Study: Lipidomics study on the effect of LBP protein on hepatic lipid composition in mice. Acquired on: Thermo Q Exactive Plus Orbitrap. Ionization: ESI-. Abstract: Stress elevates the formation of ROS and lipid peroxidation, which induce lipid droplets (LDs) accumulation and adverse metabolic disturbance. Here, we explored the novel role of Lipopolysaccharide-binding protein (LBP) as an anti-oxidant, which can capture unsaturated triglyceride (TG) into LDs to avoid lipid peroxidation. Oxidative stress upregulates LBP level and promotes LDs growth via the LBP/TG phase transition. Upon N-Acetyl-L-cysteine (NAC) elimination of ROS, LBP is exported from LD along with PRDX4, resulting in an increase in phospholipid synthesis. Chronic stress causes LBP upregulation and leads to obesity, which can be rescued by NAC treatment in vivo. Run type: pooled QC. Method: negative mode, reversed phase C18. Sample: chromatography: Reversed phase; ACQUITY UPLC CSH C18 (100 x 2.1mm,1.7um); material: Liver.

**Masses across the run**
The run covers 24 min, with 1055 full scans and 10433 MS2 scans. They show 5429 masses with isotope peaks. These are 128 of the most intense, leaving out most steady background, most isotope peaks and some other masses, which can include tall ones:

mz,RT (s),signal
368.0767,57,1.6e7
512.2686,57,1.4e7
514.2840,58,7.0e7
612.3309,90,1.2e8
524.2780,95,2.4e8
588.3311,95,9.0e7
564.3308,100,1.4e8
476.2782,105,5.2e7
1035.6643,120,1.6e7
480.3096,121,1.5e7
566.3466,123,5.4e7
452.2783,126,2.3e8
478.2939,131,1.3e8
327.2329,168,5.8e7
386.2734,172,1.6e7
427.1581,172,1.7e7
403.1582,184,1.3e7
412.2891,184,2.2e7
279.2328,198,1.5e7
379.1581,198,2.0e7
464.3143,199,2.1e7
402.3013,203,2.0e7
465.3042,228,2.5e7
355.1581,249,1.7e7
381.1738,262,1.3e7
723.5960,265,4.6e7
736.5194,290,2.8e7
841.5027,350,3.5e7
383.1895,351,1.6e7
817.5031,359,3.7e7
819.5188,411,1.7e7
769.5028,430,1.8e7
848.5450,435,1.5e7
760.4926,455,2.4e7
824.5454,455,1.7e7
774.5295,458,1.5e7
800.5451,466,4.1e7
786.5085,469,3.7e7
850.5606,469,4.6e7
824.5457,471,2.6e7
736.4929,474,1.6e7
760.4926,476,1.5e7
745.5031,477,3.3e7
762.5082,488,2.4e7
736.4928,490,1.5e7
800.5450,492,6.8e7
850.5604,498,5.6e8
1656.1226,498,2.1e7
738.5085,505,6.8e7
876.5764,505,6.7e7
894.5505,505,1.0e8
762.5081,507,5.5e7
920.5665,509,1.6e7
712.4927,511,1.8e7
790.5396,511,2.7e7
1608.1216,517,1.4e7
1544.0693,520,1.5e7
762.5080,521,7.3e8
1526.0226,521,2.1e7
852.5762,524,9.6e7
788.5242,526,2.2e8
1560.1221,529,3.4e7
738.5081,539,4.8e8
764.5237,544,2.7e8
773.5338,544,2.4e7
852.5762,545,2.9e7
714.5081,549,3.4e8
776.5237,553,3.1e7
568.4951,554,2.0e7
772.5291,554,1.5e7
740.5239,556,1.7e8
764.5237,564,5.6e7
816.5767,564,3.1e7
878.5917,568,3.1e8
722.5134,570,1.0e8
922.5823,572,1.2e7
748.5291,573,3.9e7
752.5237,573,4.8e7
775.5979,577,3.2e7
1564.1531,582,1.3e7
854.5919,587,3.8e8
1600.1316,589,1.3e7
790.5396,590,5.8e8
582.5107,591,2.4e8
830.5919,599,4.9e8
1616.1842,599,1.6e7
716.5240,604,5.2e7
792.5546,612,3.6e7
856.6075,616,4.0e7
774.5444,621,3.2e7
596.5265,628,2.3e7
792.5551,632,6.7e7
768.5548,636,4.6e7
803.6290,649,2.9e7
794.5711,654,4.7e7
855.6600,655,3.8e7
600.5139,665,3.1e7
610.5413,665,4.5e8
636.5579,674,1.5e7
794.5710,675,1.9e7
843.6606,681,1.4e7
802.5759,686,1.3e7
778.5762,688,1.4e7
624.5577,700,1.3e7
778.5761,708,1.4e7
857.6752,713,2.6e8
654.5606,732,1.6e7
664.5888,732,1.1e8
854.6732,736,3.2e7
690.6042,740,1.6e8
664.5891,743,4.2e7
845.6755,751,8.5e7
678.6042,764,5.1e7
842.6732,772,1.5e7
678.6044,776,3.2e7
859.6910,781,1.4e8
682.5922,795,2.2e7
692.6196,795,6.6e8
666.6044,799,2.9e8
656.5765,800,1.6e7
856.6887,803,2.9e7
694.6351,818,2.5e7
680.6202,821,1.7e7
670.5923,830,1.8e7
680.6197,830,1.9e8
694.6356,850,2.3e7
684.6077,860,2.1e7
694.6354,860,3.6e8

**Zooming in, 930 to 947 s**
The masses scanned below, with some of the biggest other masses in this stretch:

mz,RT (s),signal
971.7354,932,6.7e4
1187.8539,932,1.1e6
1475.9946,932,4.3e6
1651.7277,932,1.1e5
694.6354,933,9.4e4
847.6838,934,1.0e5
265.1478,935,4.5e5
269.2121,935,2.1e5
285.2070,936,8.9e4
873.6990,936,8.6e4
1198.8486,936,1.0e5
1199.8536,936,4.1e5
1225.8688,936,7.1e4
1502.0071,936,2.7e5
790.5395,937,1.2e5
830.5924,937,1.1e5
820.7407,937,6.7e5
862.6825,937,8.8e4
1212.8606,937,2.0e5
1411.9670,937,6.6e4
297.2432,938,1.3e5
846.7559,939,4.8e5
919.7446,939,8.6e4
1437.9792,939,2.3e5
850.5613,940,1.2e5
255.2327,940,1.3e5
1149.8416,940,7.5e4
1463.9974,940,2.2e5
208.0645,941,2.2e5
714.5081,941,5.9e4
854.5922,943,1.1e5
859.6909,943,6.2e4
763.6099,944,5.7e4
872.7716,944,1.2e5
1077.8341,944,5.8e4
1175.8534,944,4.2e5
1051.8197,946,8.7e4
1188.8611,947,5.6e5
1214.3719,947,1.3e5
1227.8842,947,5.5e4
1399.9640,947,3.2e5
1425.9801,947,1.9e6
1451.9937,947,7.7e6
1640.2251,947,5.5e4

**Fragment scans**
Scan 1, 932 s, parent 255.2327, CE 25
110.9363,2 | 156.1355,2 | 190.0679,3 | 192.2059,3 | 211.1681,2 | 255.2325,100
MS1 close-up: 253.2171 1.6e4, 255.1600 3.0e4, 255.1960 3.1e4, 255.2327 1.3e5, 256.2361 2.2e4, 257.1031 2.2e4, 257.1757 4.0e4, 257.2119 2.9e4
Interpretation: Ion formula probably C16H31O2-. A better scan would help confirm this.

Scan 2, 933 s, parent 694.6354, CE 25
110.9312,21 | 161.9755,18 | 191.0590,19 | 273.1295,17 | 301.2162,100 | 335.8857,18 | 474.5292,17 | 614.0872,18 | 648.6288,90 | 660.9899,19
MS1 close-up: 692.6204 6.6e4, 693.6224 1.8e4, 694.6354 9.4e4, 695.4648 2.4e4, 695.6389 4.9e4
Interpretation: Ion formula probably C43H84NO5-. (p = 0.72).
Fragment ions:
648.6288 = C42H82NO3- (CH2O2 lost)
301.2162 = C20H29O2-

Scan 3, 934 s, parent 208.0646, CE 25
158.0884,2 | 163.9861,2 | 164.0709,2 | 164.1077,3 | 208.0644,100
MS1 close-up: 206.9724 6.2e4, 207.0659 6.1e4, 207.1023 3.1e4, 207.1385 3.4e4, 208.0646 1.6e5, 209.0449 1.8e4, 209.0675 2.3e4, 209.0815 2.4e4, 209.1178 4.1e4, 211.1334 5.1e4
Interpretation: Ion formula probably C7H14NO4S-. A better scan would help confirm this.

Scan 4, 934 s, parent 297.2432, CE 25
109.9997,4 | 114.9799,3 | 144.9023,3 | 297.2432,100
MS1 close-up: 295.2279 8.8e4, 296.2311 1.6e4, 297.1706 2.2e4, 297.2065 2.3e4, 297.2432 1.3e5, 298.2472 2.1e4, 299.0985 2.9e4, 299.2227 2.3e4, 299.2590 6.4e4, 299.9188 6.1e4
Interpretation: Ion formula probably C18H33O3-. A better scan would help confirm this.

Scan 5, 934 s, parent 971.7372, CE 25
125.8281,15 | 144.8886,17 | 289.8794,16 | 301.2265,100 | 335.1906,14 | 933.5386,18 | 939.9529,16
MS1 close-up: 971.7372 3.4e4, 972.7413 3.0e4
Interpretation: Ion formula probably C62H99O8-. A better scan would help confirm this. Much of the strong signal is not assigned to this ion.

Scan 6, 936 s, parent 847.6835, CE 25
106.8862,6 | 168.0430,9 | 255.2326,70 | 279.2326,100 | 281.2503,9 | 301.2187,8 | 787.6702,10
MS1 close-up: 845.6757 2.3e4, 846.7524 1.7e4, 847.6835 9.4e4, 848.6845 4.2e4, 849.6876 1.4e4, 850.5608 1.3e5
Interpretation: C55H91O6-; most likely C55H92O6 as [M-H]-. No structure assigned. (p = 0.73).
Fragment ions:
279.2326 = C18H31O2-
255.2326 = C16H31O2-

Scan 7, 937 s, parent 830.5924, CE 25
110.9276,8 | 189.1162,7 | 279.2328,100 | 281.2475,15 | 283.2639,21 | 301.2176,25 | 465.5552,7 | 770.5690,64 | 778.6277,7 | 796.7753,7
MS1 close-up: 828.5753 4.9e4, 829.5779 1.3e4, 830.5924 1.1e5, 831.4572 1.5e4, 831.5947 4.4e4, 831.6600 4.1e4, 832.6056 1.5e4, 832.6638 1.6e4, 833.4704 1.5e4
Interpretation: Fragments are those of a phosphatidylcholine. Mass fits PC 36:2, C44H84NO8P, as [M+HCOO]-.
Fragment ions:
770.5690 = C43H81NO8P- (C2H4O2 lost)
301.2176 = C20H29O2-
283.2639 = C18H35O2-
281.2475 = C18H33O2-
279.2328 = C18H31O2-

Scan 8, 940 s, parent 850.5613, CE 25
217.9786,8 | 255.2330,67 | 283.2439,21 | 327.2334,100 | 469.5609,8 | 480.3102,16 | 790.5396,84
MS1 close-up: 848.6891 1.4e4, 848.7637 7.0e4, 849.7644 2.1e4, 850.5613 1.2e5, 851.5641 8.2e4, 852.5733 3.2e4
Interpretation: Level 3: PC 16:0_22:6 | C46H80NO8P | [M+HCOO]-.
Fragment ions:
790.5396 = C45H77NO8P- (C2H4O2 lost)
327.2334 = C22H31O2-
255.2330 = C16H31O2-

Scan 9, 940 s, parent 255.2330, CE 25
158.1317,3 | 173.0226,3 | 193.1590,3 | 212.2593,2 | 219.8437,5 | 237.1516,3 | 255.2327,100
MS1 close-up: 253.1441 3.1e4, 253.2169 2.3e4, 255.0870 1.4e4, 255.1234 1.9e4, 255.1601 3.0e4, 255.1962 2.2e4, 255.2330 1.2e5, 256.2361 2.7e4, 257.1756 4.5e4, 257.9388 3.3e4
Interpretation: Ion formula probably C16H31O2-. Possibly formed in the source.

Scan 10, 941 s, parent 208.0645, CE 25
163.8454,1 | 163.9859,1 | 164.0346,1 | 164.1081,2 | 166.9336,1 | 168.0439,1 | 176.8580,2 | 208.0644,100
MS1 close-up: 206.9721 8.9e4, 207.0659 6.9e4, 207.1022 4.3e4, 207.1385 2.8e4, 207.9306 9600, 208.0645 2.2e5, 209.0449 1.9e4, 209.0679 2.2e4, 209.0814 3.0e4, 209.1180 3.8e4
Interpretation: Ion formula probably C7H14NO4S-. A better scan would help confirm this.

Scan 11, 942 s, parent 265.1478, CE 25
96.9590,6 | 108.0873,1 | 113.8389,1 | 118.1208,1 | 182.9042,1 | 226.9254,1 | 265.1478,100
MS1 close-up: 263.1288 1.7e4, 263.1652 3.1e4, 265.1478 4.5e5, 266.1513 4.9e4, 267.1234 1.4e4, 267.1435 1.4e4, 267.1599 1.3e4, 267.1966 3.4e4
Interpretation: Composition C12H25O4S-; not identified further. A better scan would help confirm this.

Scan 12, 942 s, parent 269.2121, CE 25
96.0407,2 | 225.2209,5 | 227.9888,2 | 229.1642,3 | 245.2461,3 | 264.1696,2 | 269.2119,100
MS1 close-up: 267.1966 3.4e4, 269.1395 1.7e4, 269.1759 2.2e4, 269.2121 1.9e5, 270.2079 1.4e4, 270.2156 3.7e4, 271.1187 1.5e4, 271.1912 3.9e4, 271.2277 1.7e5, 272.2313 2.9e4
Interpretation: Composition C16H29O3-; not identified further. A better scan would help confirm this.

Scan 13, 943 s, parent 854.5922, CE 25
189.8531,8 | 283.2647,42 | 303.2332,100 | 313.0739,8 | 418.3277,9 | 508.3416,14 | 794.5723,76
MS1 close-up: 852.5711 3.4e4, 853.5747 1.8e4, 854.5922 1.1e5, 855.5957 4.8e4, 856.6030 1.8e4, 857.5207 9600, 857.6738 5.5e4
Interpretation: The fragments point to phosphatidylcholine: PC 18:0_20:4, C46H84NO8P, [M+HCOO]-.
Fragment ions:
508.3416 = C25H51NO7P-
303.2332 = C20H31O2-
283.2647 = C18H35O2-

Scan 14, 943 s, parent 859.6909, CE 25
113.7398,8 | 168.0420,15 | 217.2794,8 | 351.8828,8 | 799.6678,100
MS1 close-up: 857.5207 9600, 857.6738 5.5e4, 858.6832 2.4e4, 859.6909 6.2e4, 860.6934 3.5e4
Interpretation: Composition C48H96N2O8P-; not identified further. (p = 0.96).
Fragment ions:
799.6678 = C46H92N2O6P- (C2H4O2 lost)
168.0420 = C4H11NO4P-

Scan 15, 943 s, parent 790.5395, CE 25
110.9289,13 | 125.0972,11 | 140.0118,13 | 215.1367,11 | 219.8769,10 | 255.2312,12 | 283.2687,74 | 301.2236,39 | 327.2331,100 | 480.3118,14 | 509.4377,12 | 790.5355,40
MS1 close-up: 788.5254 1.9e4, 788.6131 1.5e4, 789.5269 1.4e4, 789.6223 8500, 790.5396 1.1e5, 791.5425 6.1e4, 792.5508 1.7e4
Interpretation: Composition C45H77NO8P-; not identified further. A better scan would help confirm this.

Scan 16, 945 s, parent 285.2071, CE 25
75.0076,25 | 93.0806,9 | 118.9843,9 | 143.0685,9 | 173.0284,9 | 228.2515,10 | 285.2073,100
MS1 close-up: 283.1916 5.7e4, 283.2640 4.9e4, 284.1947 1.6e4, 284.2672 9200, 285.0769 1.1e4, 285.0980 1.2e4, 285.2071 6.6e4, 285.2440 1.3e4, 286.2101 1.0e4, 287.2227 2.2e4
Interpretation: Ion formula probably C16H29O4-.

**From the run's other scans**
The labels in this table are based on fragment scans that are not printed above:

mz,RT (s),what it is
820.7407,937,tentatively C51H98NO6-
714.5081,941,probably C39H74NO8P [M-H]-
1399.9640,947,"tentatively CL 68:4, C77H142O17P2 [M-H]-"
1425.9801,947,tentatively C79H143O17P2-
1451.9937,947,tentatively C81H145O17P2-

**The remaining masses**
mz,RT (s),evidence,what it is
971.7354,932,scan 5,tentatively C62H99O8- (the spectrum may be mixed)
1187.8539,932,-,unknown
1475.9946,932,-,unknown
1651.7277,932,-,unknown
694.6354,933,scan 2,tentatively C43H84NO5-
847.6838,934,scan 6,probably C55H92O6 [M-H]-
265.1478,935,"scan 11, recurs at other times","probably C12H25O4S- (perhaps background, or a peak's tail)"
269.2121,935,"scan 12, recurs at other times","probably C16H29O3- (perhaps background, or a peak's tail)"
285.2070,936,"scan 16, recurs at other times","tentatively C16H29O4- (perhaps background, or a peak's tail)"
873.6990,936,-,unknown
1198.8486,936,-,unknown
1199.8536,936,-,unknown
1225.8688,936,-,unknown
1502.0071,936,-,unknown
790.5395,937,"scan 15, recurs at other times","probably C45H77NO8P- (perhaps background, or a peak's tail)"
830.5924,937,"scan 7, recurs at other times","PC 36:2, C44H84NO8P [M+HCOO]- (perhaps background, or a peak's tail)"
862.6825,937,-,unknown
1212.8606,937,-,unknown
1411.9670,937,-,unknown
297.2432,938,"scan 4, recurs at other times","tentatively C18H33O3- (perhaps background, or a peak's tail)"
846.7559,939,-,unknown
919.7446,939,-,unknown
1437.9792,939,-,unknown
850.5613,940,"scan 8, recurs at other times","PC 16:0_22:6, C46H80NO8P [M+HCOO]- (perhaps background, or a peak's tail)"
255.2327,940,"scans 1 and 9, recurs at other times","tentatively C16H31O2- (perhaps background, or a peak's tail)"
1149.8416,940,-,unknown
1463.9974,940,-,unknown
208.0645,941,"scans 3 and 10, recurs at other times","tentatively C7H14NO4S- (perhaps background, or a peak's tail)"
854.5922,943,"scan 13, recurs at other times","PC 18:0_20:4, C46H84NO8P [M+HCOO]- (perhaps background, or a peak's tail)"
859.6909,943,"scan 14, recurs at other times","C48H96N2O8P- (perhaps background, or a peak's tail)"
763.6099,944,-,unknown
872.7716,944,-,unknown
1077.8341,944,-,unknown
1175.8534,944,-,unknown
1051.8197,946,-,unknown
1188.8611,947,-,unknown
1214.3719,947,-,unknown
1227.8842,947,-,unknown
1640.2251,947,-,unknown